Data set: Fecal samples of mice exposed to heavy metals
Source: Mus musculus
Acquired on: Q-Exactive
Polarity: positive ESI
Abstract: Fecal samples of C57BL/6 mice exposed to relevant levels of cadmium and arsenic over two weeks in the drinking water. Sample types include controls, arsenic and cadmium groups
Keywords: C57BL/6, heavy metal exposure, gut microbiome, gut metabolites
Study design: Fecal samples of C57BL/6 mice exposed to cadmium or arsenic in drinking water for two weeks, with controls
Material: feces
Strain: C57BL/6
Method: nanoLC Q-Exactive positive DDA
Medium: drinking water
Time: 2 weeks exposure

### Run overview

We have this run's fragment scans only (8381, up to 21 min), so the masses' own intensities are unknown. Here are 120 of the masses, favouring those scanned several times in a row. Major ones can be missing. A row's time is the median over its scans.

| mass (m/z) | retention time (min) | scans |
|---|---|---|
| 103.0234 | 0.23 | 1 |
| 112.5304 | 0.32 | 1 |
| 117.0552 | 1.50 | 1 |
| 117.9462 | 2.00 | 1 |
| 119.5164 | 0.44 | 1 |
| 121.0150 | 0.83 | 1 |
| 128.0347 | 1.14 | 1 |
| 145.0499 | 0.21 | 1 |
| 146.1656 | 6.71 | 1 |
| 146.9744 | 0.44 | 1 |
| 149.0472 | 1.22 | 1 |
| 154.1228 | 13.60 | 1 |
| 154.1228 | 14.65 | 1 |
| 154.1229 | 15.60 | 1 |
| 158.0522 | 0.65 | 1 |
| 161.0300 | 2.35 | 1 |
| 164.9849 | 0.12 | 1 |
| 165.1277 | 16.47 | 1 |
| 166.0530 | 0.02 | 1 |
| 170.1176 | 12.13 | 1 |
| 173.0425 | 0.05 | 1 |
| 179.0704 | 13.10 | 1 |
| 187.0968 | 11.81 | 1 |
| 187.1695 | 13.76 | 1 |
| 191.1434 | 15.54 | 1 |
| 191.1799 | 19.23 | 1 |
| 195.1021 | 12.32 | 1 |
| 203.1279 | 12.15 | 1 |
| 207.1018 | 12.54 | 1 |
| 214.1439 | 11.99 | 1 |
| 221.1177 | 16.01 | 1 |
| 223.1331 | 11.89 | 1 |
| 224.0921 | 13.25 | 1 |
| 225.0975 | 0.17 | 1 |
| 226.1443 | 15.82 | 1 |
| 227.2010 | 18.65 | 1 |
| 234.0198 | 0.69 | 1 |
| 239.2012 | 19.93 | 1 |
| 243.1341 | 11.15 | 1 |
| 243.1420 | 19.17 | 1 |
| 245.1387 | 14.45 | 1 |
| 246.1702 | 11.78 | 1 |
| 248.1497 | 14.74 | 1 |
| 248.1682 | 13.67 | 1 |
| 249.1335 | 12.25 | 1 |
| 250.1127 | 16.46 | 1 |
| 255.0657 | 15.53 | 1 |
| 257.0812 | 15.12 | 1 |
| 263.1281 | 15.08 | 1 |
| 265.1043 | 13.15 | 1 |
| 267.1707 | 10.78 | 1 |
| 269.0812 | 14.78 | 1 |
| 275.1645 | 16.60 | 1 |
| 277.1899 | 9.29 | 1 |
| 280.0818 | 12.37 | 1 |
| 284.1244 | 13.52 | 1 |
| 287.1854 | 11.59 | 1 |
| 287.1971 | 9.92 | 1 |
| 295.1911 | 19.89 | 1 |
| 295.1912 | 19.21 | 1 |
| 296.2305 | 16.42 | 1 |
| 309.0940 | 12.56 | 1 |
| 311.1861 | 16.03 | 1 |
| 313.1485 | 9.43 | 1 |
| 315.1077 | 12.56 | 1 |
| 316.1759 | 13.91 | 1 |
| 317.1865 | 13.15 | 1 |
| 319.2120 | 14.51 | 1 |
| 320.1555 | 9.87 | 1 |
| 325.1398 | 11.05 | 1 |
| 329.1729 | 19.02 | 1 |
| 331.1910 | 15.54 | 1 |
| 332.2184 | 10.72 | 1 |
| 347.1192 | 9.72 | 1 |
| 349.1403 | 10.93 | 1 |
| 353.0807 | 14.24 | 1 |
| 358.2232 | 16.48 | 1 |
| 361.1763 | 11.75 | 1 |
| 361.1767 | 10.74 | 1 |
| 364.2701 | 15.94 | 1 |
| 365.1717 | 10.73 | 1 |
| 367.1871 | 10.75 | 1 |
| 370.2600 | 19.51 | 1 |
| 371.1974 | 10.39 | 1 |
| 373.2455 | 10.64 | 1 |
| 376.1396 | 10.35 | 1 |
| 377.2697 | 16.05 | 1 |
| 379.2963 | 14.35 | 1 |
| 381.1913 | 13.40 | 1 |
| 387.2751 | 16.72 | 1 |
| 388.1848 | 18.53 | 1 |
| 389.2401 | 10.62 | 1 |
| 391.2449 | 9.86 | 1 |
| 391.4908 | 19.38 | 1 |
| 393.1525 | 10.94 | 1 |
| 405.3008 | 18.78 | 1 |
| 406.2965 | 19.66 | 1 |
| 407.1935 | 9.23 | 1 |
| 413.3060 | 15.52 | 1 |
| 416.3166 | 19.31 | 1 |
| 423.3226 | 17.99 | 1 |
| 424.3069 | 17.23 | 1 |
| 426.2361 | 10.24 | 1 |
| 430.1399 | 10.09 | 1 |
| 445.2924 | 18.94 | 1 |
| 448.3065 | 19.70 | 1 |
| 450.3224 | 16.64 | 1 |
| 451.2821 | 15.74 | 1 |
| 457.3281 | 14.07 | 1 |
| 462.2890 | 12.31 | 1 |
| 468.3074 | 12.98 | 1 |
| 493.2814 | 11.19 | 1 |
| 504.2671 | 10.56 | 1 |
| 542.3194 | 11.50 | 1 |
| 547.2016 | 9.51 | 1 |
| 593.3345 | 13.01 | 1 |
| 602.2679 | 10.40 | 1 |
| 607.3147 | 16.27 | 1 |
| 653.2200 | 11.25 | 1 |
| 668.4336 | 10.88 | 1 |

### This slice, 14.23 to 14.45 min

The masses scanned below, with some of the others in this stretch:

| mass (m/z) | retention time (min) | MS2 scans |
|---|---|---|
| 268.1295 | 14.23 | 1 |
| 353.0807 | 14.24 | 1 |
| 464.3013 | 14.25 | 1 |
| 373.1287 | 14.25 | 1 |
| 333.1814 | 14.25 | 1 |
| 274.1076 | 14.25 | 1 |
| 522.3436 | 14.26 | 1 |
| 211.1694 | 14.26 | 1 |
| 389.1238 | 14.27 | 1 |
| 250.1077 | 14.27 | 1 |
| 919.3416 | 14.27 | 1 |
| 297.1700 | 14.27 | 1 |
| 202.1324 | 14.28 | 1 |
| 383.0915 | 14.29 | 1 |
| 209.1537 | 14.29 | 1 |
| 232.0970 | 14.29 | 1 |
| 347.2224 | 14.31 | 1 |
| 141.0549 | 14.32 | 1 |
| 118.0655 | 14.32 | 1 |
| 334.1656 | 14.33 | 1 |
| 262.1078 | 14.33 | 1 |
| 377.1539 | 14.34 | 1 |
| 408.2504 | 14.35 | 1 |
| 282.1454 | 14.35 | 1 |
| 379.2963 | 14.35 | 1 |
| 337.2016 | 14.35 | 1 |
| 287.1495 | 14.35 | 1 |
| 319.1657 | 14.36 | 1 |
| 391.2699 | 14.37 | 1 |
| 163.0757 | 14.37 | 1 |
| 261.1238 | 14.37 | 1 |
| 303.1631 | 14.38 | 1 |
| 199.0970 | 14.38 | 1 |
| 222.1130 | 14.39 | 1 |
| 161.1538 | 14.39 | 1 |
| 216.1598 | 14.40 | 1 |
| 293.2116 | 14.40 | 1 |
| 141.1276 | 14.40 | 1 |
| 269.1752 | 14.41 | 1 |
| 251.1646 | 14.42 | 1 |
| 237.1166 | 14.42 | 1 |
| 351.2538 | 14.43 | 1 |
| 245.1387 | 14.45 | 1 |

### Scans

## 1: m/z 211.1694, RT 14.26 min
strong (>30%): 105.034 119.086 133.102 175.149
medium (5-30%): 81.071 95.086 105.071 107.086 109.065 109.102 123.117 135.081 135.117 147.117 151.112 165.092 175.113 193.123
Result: Ion C13H23O2+, likely [M+H]+ of C13H22O2; structure open. Confidence 0.94.
Annotated peaks: 81.071: C6H9+ | 95.086: C7H11+ | 105.071: C8H9+ | 107.086: C8H11+ | 109.065: C7H9O+ | 109.102: C8H13+ | 123.117: C9H15+ (loss of C4H8O2) | 133.102: C10H13+ | 135.117: C10H15+ (loss of C3H8O2) | 147.117: C11H15+ | 151.112: C10H15O+ (loss of C3H8O) | 175.149: C13H19+ (loss of 2 H2O)

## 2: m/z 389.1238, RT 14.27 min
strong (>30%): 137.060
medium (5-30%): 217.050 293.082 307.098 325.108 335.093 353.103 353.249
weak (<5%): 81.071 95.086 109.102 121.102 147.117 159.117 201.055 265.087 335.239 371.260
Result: Ion formula C20H21O8+; adduct and structure open. Confidence 0.98.
Annotated peaks: 137.060: C8H9O2+ | 201.055: C12H9O3+ | 217.050: C12H9O4+ | 265.087: C17H13O3+ | 293.082: C18H13O4+ | 307.098: C19H15O4+ | 325.108: C19H17O5+ (loss of CH2O2 + H2O) | 335.093: C20H15O5+ (loss of 3 H2O) | 353.103: C20H17O6+ (loss of 2 H2O)

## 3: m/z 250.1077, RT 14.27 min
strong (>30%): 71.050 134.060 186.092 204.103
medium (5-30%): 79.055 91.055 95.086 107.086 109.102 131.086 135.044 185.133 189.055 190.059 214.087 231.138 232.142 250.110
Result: Ion C13H16NO4+, likely [M+H]+ of C13H15NO4; structure open. Confidence 0.86.
Annotated peaks: 71.050: C4H7O+ | 79.055: C6H7+ | 91.055: C7H7+ | 95.086: C7H11+ | 107.086: C8H11+ | 109.102: C8H13+ | 131.086: C10H11+ | 134.060: C8H8NO+ | 135.044: C8H7O2+ | 186.092: C12H12NO+ (loss of CH2O2 + H2O) | 189.055: C11H9O3+ (loss of C2H7NO) | 204.103: C12H14NO2+ (loss of CH2O2) | 214.087: C13H12NO2+ (loss of 2 H2O) | 250.110: C13H16NO4+ precursor

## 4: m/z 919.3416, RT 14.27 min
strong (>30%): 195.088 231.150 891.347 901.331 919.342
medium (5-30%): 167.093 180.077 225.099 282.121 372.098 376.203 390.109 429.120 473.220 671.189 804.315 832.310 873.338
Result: Precursor loses H2O to 901.331, CO to 891.347, CH2O2 to 873.338. Formula: undetermined. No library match.

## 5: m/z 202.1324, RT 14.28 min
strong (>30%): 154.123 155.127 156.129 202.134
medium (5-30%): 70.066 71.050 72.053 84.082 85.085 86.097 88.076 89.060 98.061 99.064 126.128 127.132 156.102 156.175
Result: Small ions: 126.128 C8H16N+, 86.097 C5H12N+, 84.082 C5H10N+, 70.066 C4H8N+. Commonly read as 84.082 (lysine or pipecolate immonium), though other structures fit. Formula: undetermined. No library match.

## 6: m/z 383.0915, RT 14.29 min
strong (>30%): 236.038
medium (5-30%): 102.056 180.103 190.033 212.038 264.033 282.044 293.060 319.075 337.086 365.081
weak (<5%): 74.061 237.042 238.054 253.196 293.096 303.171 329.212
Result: Ion C16H19N2O7S+, likely [M+H]+ of C16H18N2O7S; structure open. Confidence 0.81. Likely class: Carboxylic acids and derivatives.
Annotated peaks: 102.056: C4H8NO2+ | 180.103: C10H14NO2+ | 190.033: C10H8NOS+ | 212.038: C9H10NO3S+ | 236.038: C11H10NO3S+ | 264.033: C12H10NO4S+ | 282.044: C12H12NO5S+ | 293.060: C13H13N2O4S+ (loss of C3H6O3) | 319.075: C15H15N2O4S+ (loss of CH2O2 + H2O) | 337.086: C15H17N2O5S+ (loss of CH2O2) | 365.081: C16H17N2O6S+ (loss of H2O)

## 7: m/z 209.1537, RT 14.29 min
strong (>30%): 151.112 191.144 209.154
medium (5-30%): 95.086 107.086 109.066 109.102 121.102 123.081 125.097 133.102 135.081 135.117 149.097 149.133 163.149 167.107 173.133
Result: Ion formula C13H21O2+; adduct and structure open. Confidence 1.00.
Annotated peaks: 95.086: C7H11+ | 107.086: C8H11+ | 109.066: C7H9O+ | 109.102: C8H13+ | 121.102: C9H13+ (loss of C4H8O2) | 123.081: C8H11O+ (loss of C5H10O) | 125.097: C8H13O+ (loss of C5H8O) | 133.102: C10H13+ (loss of C3H8O2) | 135.081: C9H11O+ (loss of C4H10O) | 135.117: C10H15+ (loss of C3H6O2) | 149.097: C10H13O+ (loss of C3H8O) | 149.133: C11H17+ (loss of C2H4O2) | 151.112: C10H15O+ (loss of C3H6O) | 163.149: C12H19+ (loss of CH2O2) | 167.107: C10H15O2+ (loss of C3H6) | 173.133: C13H17+ (loss of 2 H2O) | 191.144: C13H19O+ (loss of H2O) | 209.154: C13H21O2+ precursor

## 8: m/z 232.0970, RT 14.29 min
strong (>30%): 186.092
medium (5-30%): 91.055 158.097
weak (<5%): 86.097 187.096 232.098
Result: Ion C13H14NO3+, likely [M+H]+ of C13H13NO3; structure open. Confidence 0.87.
Annotated peaks: 91.055: C7H7+ | 158.097: C11H12N+ (loss of C2H2O3) | 186.092: C12H12NO+ (loss of CH2O2) | 232.098: C13H14NO3+ precursor

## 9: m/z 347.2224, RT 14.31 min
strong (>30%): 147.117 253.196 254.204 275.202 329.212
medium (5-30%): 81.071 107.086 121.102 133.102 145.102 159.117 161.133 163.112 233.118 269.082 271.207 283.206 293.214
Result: Ion formula C21H31O4+; adduct and structure open. Confidence 0.99.
Annotated peaks: 81.071: C6H9+ | 107.086: C8H11+ | 121.102: C9H13+ | 133.102: C10H13+ | 145.102: C11H13+ | 147.117: C11H15+ | 159.117: C12H15+ | 161.133: C12H17+ | 163.112: C11H15O+ | 233.118: C14H17O3+ | 253.196: C19H25+ (loss of C2H6O4) | 254.204: C19H26+• | 271.207: C19H27O+ (loss of C2H4O3) | 275.202: C18H27O2+ (loss of C3H4O2) | 283.206: C20H27O+ (loss of CH2O2 + H2O) | 293.214: C18H29O3+ (loss of C3H2O) | 329.212: C21H29O3+ (loss of H2O)

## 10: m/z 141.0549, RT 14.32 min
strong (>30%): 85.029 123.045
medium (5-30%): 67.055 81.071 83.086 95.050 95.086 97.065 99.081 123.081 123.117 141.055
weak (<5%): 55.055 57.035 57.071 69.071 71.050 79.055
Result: Ion formula C7H9O3+; adduct and structure open. Confidence 1.00.
Annotated peaks: 67.055: C5H7+ (loss of C2H2O3) | 71.050: C4H7O+ (loss of C3H2O2) | 85.029: C4H5O2+ (loss of C3H4O) | 95.050: C6H7O+ (loss of CH2O2) | 97.065: C6H9O+ (loss of CO2) | 123.045: C7H7O2+ (loss of H2O) | 141.055: C7H9O3+ precursor

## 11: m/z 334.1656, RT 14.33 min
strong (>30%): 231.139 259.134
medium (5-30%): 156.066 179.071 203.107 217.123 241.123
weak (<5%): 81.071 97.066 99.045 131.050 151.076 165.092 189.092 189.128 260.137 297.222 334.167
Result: Ion formula C18H24NO5+; adduct and structure open. Confidence 1.00. Likely class: Carboxylic acids and derivatives.
Annotated peaks: 131.050: C9H7O+ | 156.066: C7H10NO3+ | 179.071: C10H11O3+ | 189.092: C12H13O2+ | 203.107: C13H15O2+ | 217.123: C14H17O2+ | 231.139: C15H19O2+ | 241.123: C16H17O2+ (loss of C2H7NO3) | 259.134: C16H19O3+ (loss of C2H5NO2) | 334.167: C18H24NO5+ precursor

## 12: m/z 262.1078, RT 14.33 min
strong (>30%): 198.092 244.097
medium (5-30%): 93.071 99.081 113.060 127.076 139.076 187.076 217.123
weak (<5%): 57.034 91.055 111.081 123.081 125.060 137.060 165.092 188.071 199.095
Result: Ion formula probably C14H16NO4+. Confidence 0.78.
Annotated peaks: 93.071: C7H9+ | 99.081: C6H11O+ | 111.081: C7H11O+ | 113.060: C6H9O2+ | 127.076: C7H11O2+ | 139.076: C8H11O2+ | 187.076: C12H11O2+ (loss of C2H5NO2) | 198.092: C13H12NO+ (loss of CH2O2 + H2O) | 244.097: C14H14NO3+ (loss of H2O)

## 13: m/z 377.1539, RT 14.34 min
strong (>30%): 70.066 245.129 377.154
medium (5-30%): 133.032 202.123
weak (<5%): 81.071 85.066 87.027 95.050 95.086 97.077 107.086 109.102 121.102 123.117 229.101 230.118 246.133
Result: Tentative formulas, best first: C19H25N2O4S+, score 0.68. Top candidate: [M+H]+ of C19H24N2O4S. If C19H25N2O4S+: assigned ions: 245.129 C14H17N2O2+, 230.118 C14H16NO2+, 202.123 C13H16NO+, 133.032 C5H9O2S+, 95.086 C7H11+, 87.027 C4H7S+, 81.071 C6H9+, 70.066 C4H8N+. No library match.

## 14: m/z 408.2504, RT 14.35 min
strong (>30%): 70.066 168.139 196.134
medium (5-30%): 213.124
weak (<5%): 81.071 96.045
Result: Ion C21H34N3O5+, likely [M+H]+ of C21H33N3O5; structure open. Confidence 0.99.
Structure candidates for C21H33N3O5 [M+H]+, most likely first: CC(C)CCC(=O)N1CCCC1C(=O)N1CCCC1C(=O)N1CCCC1C(=O)O (in silico) (0.20) | not listed (0.80)
Annotated peaks: 70.066: C4H8N+ | 168.139: C10H18NO+ | 196.134: C11H18NO2+ | 213.124: C10H17N2O3+

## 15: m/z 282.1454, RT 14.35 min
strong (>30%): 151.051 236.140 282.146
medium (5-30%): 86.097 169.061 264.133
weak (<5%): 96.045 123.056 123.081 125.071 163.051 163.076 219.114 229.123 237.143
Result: Ion C13H20N3O4+, likely [M+H]+ of C13H19N3O4; structure open. Confidence 0.97. Likely class: Carboxylic acids and derivatives.
Structure candidates for C13H19N3O4 [M+H]+, most likely first: CCC(C)C(NC(=O)c1cc(N)cc(N)c1O)C(=O)O (in silico) (0.12) | not listed (0.88)
Annotated peaks: 86.097: C5H12N+ | 151.051: C7H7N2O2+ | 169.061: C7H9N2O3+ | 236.140: C12H18N3O2+ (loss of CH2O2) | 282.146: C13H20N3O4+ precursor

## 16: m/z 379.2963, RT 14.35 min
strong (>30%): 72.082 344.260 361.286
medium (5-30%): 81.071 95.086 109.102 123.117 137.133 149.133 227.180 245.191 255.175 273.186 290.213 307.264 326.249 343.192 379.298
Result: Ion C22H39N2O3+, likely [M+H]+ of C22H38N2O3; structure open. Confidence 0.86.
Annotated peaks: 72.082: C4H10N+ | 81.071: C6H9+ | 95.086: C7H11+ | 109.102: C8H13+ | 123.117: C9H15+ | 137.133: C10H17+ | 149.133: C11H17+ | 245.191: C17H25O+ | 290.213: C18H28NO2+ (loss of C4H11NO) | 307.264: C20H35O2+ (loss of C2H4N2O) | 326.249: C22H32NO+ (loss of 2 H2O + NH3) | 344.260: C22H34NO2+ (loss of H2O + NH3) | 361.286: C22H37N2O2+ (loss of H2O) | 379.298: C22H39N2O3+ precursor

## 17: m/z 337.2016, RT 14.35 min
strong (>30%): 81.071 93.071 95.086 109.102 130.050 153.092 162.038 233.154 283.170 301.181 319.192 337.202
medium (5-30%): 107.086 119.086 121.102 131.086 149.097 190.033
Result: Ion formula C19H29O5+; adduct and structure open. Confidence 0.98.
Annotated peaks: 81.071: C6H9+ | 93.071: C7H9+ | 95.086: C7H11+ | 107.086: C8H11+ | 109.102: C8H13+ | 119.086: C9H11+ | 121.102: C9H13+ | 131.086: C10H11+ | 149.097: C10H13O+ | 153.092: C9H13O2+ | 233.154: C15H21O2+ | 283.170: C19H23O2+ (loss of 3 H2O) | 301.181: C19H25O3+ (loss of 2 H2O) | 319.192: C19H27O4+ (loss of H2O) | 337.202: C19H29O5+ precursor

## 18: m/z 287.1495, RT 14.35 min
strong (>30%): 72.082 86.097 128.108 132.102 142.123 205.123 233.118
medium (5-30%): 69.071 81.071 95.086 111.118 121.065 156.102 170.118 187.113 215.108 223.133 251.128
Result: Precursor loses 2 H2O to 251.128, 3 H2O to 233.118, CH2O2 + H2O to 223.133, C6H8O6 to 111.118. Small ions: 170.118 C9H16NO2+, 156.102 C8H14NO2+, 142.123 C8H16NO+, 132.102 C6H14NO2+, 128.108 C7H14NO+, 121.065 C8H9O+, 111.118 C8H15+, 95.086 C7H11+, 86.097 C5H12N+, 81.071 C6H9+, 72.082 C4H10N+, 69.071 C5H9+. Commonly read as 86.097 (leucine or isoleucine immonium), though other structures fit. Formula: undetermined. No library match.

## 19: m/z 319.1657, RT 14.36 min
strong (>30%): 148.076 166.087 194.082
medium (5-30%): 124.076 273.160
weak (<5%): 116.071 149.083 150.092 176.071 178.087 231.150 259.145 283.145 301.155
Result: Ion C17H23N2O4+, likely [M+H]+ of C17H22N2O4; structure open. Confidence 0.86.
Annotated peaks: 124.076: C7H10NO+ | 148.076: C9H10NO+ | 166.087: C9H12NO2+ | 194.082: C10H12NO3+ | 231.150: C14H19N2O+ (loss of C3H4O3) | 273.160: C16H21N2O2+ (loss of CH2O2) | 301.155: C17H21N2O3+ (loss of H2O)

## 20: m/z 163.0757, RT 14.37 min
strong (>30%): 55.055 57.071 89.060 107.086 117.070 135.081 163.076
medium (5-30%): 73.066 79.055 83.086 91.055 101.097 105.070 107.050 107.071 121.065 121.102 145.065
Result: Ion formula C10H11O2+; adduct and structure open. Confidence 1.00.
Annotated peaks: 55.055: C4H7+ | 79.055: C6H7+ (loss of C4H4O2) | 91.055: C7H7+ (loss of C3H4O2) | 105.070: C8H9+ (loss of C2H2O2) | 107.050: C7H7O+ (loss of C3H4O) | 107.086: C8H11+ (loss of C2O2) | 117.070: C9H9+ (loss of CH2O2) | 121.065: C8H9O+ (loss of C2H2O) | 135.081: C9H11O+ (loss of CO) | 145.065: C10H9O+ (loss of H2O) | 163.076: C10H11O2+ precursor

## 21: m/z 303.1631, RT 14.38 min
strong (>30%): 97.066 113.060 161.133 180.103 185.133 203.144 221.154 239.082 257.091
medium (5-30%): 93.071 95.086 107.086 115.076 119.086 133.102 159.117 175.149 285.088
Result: Small ions: 161.133 C12H17+, 159.117 C12H15+, 133.102 C10H13+, 119.086 C9H11+, 115.076 C6H11O2+, 113.060 C6H9O2+, 107.086 C8H11+, 97.066 C6H9O+, 95.086 C7H11+, 93.071 C7H9+. Formula: undetermined. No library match.

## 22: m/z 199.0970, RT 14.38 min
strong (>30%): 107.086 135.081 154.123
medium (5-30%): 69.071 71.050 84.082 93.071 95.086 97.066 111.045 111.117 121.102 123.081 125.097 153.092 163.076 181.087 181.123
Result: Ion C10H15O4+, likely [M+H]+ of C10H14O4; structure open. Confidence 0.87.
Annotated peaks: 69.071: C5H9+ | 71.050: C4H7O+ | 93.071: C7H9+ | 95.086: C7H11+ | 97.066: C6H9O+ | 107.086: C8H11+ (loss of C2H4O4) | 111.045: C6H7O2+ (loss of C4H8O2) | 111.117: C8H15+ (loss of C2O4) | 121.102: C9H13+ (loss of CH2O4) | 123.081: C8H11O+ (loss of C2H4O3) | 125.097: C8H13O+ (loss of C2H2O3) | 135.081: C9H11O+ (loss of CH2O2 + H2O) | 153.092: C9H13O2+ (loss of CH2O2) | 163.076: C10H11O2+ (loss of 2 H2O) | 181.087: C10H13O3+ (loss of H2O)

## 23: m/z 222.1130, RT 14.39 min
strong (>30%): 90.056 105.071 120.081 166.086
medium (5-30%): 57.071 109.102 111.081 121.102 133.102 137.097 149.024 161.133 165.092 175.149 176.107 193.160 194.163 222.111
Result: Ion C12H16NO3+, likely [M+H]+ of C12H15NO3; structure open. Confidence 0.99. Likely class: Carboxylic acids and derivatives.
Annotated peaks: 57.071: C4H9+ | 90.056: C3H8NO2+ | 105.071: C8H9+ | 109.102: C8H13+ | 111.081: C7H11O+ | 120.081: C8H10N+ | 121.102: C9H13+ | 133.102: C10H13+ (loss of C2H3NO3) | 137.097: C9H13O+ (loss of C3H3NO2) | 149.024: C8H5O3+ (loss of C4H11N) | 165.092: C10H13O2+ (loss of C2H3NO) | 166.086: C9H12NO2+ (loss of C3H4O) | 222.111: C12H16NO3+ precursor

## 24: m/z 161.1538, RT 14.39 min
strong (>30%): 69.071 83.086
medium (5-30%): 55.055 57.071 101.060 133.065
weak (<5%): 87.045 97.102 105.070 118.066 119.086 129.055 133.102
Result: Ion C9H21O2+, likely [M+H]+ of C9H20O2; structure open. Confidence 0.98.
Annotated peaks: 55.055: C4H7+ | 57.071: C4H9+ | 69.071: C5H9+ | 83.086: C6H11+

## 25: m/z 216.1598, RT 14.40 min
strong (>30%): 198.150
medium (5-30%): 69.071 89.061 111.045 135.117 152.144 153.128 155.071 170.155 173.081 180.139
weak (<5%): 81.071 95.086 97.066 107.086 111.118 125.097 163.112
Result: Ion C11H22NO3+, likely [M+H]+ of C11H21NO3; structure open. Confidence 0.76.
Annotated peaks: 69.071: C5H9+ | 95.086: C7H11+ | 97.066: C6H9O+ | 111.045: C6H7O2+ | 111.118: C8H15+ | 135.117: C10H15+ | 152.144: C10H18N+ (loss of CH2O2 + H2O) | 153.128: C10H17O+ (loss of CH5NO2) | 163.112: C11H15O+ (loss of 2 H2O + NH3) | 170.155: C10H20NO+ (loss of CH2O2) | 180.139: C11H18NO+ (loss of 2 H2O) | 198.150: C11H20NO2+ (loss of H2O)

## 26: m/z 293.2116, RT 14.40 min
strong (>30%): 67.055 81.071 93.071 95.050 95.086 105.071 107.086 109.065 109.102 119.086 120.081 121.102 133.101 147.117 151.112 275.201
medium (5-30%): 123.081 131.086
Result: Precursor ion composition C18H29O3+; no structure assigned.
Annotated peaks: 67.055: C5H7+ | 81.071: C6H9+ | 93.071: C7H9+ | 95.050: C6H7O+ | 95.086: C7H11+ | 105.071: C8H9+ | 107.086: C8H11+ | 109.065: C7H9O+ | 109.102: C8H13+ | 119.086: C9H11+ | 121.102: C9H13+ | 123.081: C8H11O+ | 131.086: C10H11+ | 133.101: C10H13+ | 147.117: C11H15+ | 151.112: C10H15O+ | 275.201: C18H27O2+ (loss of H2O)

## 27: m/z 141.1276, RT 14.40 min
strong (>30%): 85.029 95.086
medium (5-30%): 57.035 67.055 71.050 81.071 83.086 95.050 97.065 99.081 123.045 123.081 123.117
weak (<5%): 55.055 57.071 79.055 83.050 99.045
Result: Ion C9H17O+, likely [M+H]+ of C9H16O; structure open.

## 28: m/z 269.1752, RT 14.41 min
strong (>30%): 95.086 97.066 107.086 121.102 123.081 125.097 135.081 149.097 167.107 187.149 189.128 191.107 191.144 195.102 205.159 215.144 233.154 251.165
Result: Ion C15H25O4+, likely [M+H]+ of C15H24O4; structure open. Confidence 0.88.
Annotated peaks: 95.086: C7H11+ | 97.066: C6H9O+ | 107.086: C8H11+ | 121.102: C9H13+ | 123.081: C8H11O+ | 125.097: C8H13O+ | 135.081: C9H11O+ | 149.097: C10H13O+ | 167.107: C10H15O2+ | 187.149: C14H19+ | 189.128: C13H17O+ | 191.107: C12H15O2+ | 191.144: C13H19O+ (loss of C2H6O3) | 195.102: C11H15O3+ (loss of C4H10O) | 205.159: C14H21O+ (loss of CH2O2 + H2O) | 215.144: C15H19O+ (loss of 3 H2O) | 233.154: C15H21O2+ (loss of 2 H2O) | 251.165: C15H23O3+ (loss of H2O)

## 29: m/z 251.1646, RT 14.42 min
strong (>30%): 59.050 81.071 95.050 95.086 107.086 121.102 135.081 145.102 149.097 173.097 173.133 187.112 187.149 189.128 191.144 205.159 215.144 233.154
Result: Precursor ion composition C15H23O3+; no structure assigned.
Annotated peaks: 59.050: C3H7O+ | 81.071: C6H9+ | 95.050: C6H7O+ | 95.086: C7H11+ | 107.086: C8H11+ | 121.102: C9H13+ | 135.081: C9H11O+ | 145.102: C11H13+ | 149.097: C10H13O+ | 173.097: C12H13O+ | 173.133: C13H17+ (loss of C2H6O3) | 187.112: C13H15O+ | 187.149: C14H19+ (loss of CH2O2 + H2O) | 189.128: C13H17O+ (loss of C2H6O2) | 191.144: C13H19O+ (loss of C2H4O2) | 205.159: C14H21O+ (loss of CH2O2) | 215.144: C15H19O+ (loss of 2 H2O) | 233.154: C15H21O2+ (loss of H2O)

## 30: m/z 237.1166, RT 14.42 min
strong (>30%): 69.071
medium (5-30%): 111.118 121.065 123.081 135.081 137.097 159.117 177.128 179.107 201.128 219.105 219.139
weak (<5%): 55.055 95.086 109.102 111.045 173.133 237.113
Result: Small ions: 159.117 C12H15+, 111.118 C8H15+, 69.071 C5H9+. Formula: undetermined. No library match.

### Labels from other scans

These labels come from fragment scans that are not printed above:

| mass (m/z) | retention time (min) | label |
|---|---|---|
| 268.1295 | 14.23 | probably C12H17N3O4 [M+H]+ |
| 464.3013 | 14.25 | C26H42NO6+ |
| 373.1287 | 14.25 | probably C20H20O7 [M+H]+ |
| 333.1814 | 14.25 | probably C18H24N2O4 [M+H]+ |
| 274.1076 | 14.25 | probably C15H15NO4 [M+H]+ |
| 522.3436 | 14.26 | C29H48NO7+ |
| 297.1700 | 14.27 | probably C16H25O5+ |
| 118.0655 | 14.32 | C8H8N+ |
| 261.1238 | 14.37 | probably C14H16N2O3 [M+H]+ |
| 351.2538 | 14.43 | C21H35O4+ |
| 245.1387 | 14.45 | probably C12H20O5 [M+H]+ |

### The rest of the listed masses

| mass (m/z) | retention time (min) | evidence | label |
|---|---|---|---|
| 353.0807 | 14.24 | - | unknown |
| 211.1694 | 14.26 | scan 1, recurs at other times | probably C13H22O2 [M+H]+ (perhaps background, or a peak's tail) |
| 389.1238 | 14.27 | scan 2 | C20H21O8+ |
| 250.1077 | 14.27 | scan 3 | probably C13H15NO4 [M+H]+ |
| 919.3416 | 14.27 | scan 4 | unknown |
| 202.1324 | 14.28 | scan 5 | unknown |
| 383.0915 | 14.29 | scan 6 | probably C16H18N2O7S [M+H]+ |
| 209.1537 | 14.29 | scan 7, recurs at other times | C13H21O2+ (perhaps background, or a peak's tail) |
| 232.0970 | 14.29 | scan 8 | probably C13H13NO3 [M+H]+ |
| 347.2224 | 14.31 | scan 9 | C21H31O4+ |
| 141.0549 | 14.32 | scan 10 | C7H9O3+ |
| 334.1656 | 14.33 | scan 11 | C18H24NO5+ |
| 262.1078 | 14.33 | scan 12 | tentatively C14H16NO4+ |
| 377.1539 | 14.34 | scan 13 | unknown |
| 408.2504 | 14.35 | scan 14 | probably C21H33N3O5 [M+H]+ |
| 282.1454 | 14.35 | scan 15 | probably C13H19N3O4 [M+H]+ |
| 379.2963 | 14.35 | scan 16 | probably C22H38N2O3 [M+H]+ |
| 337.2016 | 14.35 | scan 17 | C19H29O5+ |
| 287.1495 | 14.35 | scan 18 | unknown |
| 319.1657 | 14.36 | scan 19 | probably C17H22N2O4 [M+H]+ |
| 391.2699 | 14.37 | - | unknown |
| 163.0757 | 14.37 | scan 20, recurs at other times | C10H11O2+ (perhaps background, or a peak's tail) |
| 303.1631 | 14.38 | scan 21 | unknown |
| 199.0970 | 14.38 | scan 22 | probably C10H14O4 [M+H]+ |
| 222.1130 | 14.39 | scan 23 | probably C12H15NO3 [M+H]+ |
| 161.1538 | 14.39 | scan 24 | probably C9H20O2 [M+H]+ |
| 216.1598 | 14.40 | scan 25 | probably C11H21NO3 [M+H]+ |
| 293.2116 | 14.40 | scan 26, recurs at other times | C18H29O3+ (perhaps background, or a peak's tail) |
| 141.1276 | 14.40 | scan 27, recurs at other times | probably C9H16O [M+H]+ (perhaps background, or a peak's tail) |
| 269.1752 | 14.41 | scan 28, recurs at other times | probably C15H24O4 [M+H]+ (perhaps background, or a peak's tail) |
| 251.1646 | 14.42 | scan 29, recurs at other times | C15H23O3+ (perhaps background, or a peak's tail) |
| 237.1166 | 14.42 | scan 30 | unknown |